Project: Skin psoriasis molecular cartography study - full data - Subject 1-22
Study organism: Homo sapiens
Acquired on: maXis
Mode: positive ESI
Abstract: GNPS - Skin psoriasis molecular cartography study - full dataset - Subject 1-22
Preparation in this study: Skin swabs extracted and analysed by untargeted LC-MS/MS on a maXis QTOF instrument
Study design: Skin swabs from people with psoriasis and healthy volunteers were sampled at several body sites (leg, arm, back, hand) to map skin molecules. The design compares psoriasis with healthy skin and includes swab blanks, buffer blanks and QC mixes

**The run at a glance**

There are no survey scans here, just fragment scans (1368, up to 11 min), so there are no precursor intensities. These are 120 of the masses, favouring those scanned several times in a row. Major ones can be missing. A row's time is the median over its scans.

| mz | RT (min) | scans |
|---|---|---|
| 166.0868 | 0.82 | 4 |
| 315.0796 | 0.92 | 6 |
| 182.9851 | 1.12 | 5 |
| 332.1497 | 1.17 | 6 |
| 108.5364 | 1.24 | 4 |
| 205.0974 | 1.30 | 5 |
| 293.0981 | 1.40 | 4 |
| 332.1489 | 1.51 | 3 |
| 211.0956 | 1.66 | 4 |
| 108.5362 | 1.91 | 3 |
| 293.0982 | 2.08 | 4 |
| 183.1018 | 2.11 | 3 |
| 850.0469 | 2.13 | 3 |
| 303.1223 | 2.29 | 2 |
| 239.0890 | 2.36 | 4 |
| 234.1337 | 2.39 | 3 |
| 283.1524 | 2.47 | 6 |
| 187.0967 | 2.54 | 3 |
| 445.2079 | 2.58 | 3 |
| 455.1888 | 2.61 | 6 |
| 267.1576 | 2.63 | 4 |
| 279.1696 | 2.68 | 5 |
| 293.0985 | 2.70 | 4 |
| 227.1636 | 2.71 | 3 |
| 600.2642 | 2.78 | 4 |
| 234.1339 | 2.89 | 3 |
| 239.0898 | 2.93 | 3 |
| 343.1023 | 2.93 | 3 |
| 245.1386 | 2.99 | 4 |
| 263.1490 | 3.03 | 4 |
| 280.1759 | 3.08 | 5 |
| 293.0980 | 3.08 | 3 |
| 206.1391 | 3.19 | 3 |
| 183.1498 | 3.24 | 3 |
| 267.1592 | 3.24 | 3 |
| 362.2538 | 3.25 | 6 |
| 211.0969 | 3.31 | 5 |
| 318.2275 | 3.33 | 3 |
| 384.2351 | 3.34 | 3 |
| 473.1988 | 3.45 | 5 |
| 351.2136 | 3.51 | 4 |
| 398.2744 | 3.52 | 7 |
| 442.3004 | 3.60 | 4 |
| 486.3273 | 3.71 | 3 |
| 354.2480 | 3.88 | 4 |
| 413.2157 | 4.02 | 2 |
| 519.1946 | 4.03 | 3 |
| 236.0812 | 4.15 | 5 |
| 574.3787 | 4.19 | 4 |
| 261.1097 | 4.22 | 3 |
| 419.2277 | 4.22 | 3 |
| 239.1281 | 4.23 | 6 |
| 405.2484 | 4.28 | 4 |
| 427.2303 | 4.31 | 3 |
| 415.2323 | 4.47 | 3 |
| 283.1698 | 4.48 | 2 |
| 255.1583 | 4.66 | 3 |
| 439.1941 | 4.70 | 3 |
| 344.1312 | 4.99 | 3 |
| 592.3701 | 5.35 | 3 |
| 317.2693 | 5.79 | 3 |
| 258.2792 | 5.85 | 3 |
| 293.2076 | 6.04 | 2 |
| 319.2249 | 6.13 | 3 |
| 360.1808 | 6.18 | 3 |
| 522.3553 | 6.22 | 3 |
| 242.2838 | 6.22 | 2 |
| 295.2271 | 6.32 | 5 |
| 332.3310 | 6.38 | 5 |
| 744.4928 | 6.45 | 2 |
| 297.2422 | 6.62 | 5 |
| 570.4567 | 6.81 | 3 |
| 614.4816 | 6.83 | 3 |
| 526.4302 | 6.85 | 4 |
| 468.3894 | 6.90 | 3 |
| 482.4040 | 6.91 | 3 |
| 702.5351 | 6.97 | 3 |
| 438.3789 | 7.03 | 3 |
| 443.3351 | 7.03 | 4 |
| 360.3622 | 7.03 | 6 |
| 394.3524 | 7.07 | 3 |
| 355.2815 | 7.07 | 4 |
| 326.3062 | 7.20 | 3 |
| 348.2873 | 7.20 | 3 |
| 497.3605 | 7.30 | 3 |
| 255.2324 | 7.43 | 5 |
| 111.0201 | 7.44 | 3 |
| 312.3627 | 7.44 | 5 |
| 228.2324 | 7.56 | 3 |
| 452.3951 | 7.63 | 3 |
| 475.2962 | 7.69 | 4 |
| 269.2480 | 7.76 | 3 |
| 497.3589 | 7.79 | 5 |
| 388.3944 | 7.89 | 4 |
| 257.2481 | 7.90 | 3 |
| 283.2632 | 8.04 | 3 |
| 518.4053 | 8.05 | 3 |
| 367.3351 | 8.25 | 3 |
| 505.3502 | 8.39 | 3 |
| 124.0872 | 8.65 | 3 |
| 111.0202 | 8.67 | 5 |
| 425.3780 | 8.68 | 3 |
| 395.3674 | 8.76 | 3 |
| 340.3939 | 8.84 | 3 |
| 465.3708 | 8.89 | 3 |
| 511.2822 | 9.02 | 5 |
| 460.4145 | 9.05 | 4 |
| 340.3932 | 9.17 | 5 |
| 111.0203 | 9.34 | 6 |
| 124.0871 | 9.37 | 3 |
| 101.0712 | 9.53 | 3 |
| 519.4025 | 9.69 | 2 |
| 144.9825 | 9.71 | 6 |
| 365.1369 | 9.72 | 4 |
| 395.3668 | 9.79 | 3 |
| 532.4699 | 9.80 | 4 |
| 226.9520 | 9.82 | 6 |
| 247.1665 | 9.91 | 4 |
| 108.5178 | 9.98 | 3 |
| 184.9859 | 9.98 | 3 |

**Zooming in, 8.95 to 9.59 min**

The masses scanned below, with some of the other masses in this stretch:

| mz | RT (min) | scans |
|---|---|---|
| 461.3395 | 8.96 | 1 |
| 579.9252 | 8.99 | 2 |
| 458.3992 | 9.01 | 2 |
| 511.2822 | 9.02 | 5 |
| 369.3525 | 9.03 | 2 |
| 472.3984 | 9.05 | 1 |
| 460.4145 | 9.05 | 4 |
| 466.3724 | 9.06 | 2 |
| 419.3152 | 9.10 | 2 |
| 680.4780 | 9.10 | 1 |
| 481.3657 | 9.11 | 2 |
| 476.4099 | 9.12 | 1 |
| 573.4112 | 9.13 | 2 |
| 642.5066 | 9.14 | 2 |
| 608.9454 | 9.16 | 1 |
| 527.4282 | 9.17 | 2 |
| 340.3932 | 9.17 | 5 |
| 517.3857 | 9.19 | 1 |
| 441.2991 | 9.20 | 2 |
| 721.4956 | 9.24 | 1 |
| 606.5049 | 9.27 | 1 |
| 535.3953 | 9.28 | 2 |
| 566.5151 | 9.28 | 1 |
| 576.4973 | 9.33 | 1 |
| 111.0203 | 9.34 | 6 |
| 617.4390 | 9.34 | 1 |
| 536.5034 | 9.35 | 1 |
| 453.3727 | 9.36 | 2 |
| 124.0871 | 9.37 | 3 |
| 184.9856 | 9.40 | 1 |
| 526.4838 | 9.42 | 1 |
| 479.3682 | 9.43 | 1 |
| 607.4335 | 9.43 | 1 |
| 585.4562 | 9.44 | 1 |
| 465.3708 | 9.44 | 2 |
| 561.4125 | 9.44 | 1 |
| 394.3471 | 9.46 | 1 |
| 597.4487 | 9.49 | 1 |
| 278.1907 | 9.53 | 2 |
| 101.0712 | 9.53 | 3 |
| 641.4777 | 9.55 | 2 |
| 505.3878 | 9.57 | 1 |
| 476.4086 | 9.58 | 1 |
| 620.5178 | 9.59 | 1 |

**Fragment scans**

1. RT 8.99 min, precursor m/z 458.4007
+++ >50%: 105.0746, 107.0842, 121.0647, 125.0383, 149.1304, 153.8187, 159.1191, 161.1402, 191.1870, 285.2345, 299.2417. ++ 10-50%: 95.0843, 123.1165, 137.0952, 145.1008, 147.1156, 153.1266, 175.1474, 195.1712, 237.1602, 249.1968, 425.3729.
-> Best ion formula, uncertain: C30H52NO2+. Some main peaks are unassigned, so the spectrum may be mixed.

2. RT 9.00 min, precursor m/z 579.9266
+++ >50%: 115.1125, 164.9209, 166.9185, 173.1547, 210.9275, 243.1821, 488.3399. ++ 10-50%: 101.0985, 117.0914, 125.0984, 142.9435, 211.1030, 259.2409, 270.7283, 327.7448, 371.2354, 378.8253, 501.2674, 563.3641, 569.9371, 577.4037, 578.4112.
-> By mass alone: 173.1547 C10H21O2+, 115.1125 C7H15O+. Formula: undetermined. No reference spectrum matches.

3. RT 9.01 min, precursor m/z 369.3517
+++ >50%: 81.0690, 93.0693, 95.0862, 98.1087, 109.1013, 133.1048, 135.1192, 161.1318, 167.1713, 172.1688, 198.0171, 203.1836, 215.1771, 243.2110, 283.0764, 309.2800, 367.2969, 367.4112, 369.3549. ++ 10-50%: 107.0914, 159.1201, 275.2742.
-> Best ion formula, uncertain: C27H45+.

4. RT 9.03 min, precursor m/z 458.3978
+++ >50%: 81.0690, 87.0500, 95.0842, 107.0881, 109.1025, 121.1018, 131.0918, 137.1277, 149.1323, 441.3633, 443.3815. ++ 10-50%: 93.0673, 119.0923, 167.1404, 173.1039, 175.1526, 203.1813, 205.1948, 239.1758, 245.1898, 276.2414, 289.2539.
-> Best ion formula, uncertain: C30H52NO2+. Some main peaks are unassigned, so the spectrum may be mixed.

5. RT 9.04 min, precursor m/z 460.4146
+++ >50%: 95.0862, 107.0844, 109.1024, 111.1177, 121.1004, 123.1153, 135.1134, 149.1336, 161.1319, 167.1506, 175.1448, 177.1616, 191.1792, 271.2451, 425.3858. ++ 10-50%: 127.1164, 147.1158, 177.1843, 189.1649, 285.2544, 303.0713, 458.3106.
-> Ion formula C30H54NO2+; adduct and structure open.

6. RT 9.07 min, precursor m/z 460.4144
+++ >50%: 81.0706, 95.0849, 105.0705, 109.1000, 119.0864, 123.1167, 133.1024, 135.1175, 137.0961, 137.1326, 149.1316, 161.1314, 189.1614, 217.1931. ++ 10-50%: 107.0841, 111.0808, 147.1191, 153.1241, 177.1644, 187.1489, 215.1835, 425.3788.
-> C30H54NO2+; most likely C30H50O2 as [M+NH4]+. No structure assigned. Confidence 0.96.
Peak assignments: 425.3788: C30H49O+ (loss of H2O + NH3); 187.1489: C14H19+; 177.1644: C13H21+; 161.1314: C12H17+; 149.1316: C11H17+; 137.1326: C10H17+; 137.0961: C9H13O+; 135.1175: C10H15+; 123.1167: C9H15+; 119.0864: C9H11+; 111.0808: C7H11O+; 109.1000: C8H13+; 105.0705: C8H9+; 95.0849: C7H11+; 81.0706: C6H9+
Ranked candidates for C30H50O2 [M+NH4]+: 3-epi-glochidiol, C=C(C)C1CCC2(C)CCC3(C)C(CCC4C5(C)C(O)CC(O)C(C)(C)C5CCC43C)C12, p=4%; Lup-20(29)-ene-2alpha,3beta-diol, C=C(C)C1CCC2(C)CCC3(C)C(CCC4C5(C)CC(O)C(O)C(C)(C)C5CCC43C)C12, p=4%; alpha-Onocerin, C=C1CCC2C(C)(C)C(O)CCC2(C)C1CCC1C(=C)CCC2C(C)(C)C(O)CCC12C, p=3%; 29-Hydroxyfriedelan-3-one, CC1C(=O)CCC2C1(C)CCC1C2(C)CCC2(C)C3CC(C)(CO)CCC3(C)CCC12C, p=3%; none of these, p=86%

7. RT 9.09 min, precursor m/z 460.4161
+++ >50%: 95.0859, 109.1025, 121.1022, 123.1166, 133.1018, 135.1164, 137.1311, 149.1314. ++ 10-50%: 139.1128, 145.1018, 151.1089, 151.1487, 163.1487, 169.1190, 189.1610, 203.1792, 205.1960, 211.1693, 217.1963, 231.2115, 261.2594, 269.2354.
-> Best ion formula, uncertain: C30H54NO2+. Confidence 0.89.
Peak assignments: 261.2594: C19H33+ (loss of C11H21NO2); 231.2115: C17H27+; 217.1963: C16H25+; 211.1693: C13H23O2+; 205.1960: C15H25+; 203.1792: C15H23+; 163.1487: C12H19+; 151.1487: C11H19+; 149.1314: C11H17+; 145.1018: C11H13+; 139.1128: C9H15O+; 137.1311: C10H17+; 135.1164: C10H15+; 133.1018: C10H13+; 123.1166: C9H15+; 121.1022: C9H13+; 95.0859: C7H11+

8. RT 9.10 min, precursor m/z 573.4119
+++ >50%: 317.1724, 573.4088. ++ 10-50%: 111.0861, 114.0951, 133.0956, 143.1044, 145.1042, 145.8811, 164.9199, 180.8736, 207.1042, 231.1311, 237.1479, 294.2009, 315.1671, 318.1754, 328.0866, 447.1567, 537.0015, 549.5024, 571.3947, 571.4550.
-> Ion formula C33H58NaO6+; adduct and structure open. A better scan would help confirm this. Some main peaks are unassigned, so the spectrum may be mixed.

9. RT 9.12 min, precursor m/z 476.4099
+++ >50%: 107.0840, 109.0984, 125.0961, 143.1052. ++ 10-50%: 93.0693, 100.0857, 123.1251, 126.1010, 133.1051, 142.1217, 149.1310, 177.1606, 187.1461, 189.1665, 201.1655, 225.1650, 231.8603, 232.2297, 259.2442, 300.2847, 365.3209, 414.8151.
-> By mass alone: 100.0857 C4H10N3+, 93.0693 C7H9+. Formula: undetermined. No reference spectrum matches.

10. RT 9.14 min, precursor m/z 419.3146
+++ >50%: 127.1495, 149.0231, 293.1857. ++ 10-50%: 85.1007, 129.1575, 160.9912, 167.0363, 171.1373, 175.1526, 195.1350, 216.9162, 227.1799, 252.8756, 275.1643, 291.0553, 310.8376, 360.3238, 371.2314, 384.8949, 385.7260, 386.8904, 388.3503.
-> C26H43O4+; most likely C26H42O4 as [M+H]+. No structure assigned. Some main peaks are unassigned, so the spectrum may be mixed.

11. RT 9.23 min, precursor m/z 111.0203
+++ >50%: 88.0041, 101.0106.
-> Best ion formula, uncertain: C2H8O3P+. A better scan would help confirm this.

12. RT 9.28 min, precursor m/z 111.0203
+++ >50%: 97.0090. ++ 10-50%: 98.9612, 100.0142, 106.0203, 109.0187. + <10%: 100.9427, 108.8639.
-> Best ion formula, uncertain: C2H8O3P+. A better scan would help confirm this. Some main peaks are unassigned, so the spectrum may be mixed.

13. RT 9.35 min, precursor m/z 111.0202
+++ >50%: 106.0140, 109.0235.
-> Best ion formula, uncertain: C2H8O3P+. A better scan would help confirm this.

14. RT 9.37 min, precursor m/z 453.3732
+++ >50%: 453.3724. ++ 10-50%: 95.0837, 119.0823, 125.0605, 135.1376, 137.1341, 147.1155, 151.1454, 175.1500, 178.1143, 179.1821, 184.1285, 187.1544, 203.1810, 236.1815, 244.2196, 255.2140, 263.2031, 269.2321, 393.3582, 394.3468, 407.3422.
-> Best ion formula, uncertain: C31H49O2+. Some main peaks are unassigned, so the spectrum may be mixed.

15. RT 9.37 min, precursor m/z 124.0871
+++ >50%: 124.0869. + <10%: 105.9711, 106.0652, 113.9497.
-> Best ion formula, uncertain: C6H10N3+. A better scan would help confirm this.

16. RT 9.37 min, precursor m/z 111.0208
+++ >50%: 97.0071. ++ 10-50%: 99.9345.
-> Best ion formula, uncertain: C2H8O3P+. A better scan would help confirm this.

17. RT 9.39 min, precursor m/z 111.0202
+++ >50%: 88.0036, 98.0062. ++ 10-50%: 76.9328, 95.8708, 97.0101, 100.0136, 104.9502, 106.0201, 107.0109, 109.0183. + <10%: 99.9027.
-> Best ion formula, uncertain: C2H8O3P+. A better scan would help confirm this. Some main peaks are unassigned, so the spectrum may be mixed.

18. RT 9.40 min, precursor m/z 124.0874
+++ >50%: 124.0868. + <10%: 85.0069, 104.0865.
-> Best ion formula, uncertain: C6H10N3+. A better scan would help confirm this.

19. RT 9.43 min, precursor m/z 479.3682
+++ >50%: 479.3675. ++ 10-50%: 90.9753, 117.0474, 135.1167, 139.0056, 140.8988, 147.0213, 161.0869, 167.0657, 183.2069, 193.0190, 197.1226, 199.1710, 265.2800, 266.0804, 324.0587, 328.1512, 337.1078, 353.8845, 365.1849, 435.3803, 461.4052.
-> Mass differences fit CO2 to 435.3803. By mass alone: 135.1167 C10H15+. Formula: undetermined. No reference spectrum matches.

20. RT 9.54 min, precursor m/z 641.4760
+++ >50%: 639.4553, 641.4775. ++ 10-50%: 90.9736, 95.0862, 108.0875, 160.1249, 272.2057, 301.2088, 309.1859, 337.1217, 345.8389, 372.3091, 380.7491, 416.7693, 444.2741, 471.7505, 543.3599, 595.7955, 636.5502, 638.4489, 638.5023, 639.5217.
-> Best ion formula, uncertain: C40H65O6+. Some main peaks are unassigned, so the spectrum may be mixed.

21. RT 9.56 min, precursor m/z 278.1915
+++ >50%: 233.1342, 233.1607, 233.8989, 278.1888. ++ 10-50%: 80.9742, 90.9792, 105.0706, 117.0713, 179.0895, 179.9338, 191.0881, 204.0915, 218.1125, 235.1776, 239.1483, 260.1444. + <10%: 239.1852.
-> Best ion formula, uncertain: C20H24N+. Some main peaks are unassigned, so the spectrum may be mixed.

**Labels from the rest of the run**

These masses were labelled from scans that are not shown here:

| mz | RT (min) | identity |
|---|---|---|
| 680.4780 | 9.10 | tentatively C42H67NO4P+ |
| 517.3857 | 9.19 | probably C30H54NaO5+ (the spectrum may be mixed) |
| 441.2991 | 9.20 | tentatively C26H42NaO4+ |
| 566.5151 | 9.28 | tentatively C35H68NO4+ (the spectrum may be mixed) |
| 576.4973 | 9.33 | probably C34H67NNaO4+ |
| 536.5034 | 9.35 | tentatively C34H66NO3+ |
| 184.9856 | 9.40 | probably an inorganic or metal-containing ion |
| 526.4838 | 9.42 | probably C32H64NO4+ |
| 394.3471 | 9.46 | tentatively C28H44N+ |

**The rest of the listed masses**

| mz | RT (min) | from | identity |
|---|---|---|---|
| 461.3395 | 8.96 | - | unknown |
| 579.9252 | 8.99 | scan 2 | unknown |
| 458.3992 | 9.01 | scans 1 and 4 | tentatively C30H52NO2+ (the spectrum may be mixed) |
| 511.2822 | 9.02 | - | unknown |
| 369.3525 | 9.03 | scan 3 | tentatively C27H45+ |
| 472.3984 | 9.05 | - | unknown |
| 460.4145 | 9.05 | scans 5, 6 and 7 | probably C30H50O2 [M+NH4]+ |
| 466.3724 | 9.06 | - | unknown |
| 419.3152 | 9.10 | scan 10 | probably C26H42O4 [M+H]+ (the spectrum may be mixed) |
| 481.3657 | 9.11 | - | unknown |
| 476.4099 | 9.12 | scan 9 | unknown |
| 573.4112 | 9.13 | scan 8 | probably C33H58NaO6+ (the spectrum may be mixed) |
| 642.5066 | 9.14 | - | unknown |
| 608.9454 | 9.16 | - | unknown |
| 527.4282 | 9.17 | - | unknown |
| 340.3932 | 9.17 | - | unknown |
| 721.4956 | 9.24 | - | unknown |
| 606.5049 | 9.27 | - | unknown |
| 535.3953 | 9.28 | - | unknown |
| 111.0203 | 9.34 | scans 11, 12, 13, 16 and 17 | tentatively C2H8O3P+ |
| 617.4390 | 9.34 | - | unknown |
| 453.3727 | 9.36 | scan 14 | tentatively C31H49O2+ (the spectrum may be mixed) |
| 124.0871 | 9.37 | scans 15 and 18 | tentatively C6H10N3+ |
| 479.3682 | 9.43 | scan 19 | unknown |
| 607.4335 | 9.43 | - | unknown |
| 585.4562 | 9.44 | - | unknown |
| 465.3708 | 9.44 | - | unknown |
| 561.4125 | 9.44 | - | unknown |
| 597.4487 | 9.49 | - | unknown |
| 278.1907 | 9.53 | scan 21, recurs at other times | tentatively C20H24N+ (the spectrum may be mixed) (perhaps background, or a peak's tail) |
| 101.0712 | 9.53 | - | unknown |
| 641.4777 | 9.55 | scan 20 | tentatively C40H65O6+ (the spectrum may be mixed) |
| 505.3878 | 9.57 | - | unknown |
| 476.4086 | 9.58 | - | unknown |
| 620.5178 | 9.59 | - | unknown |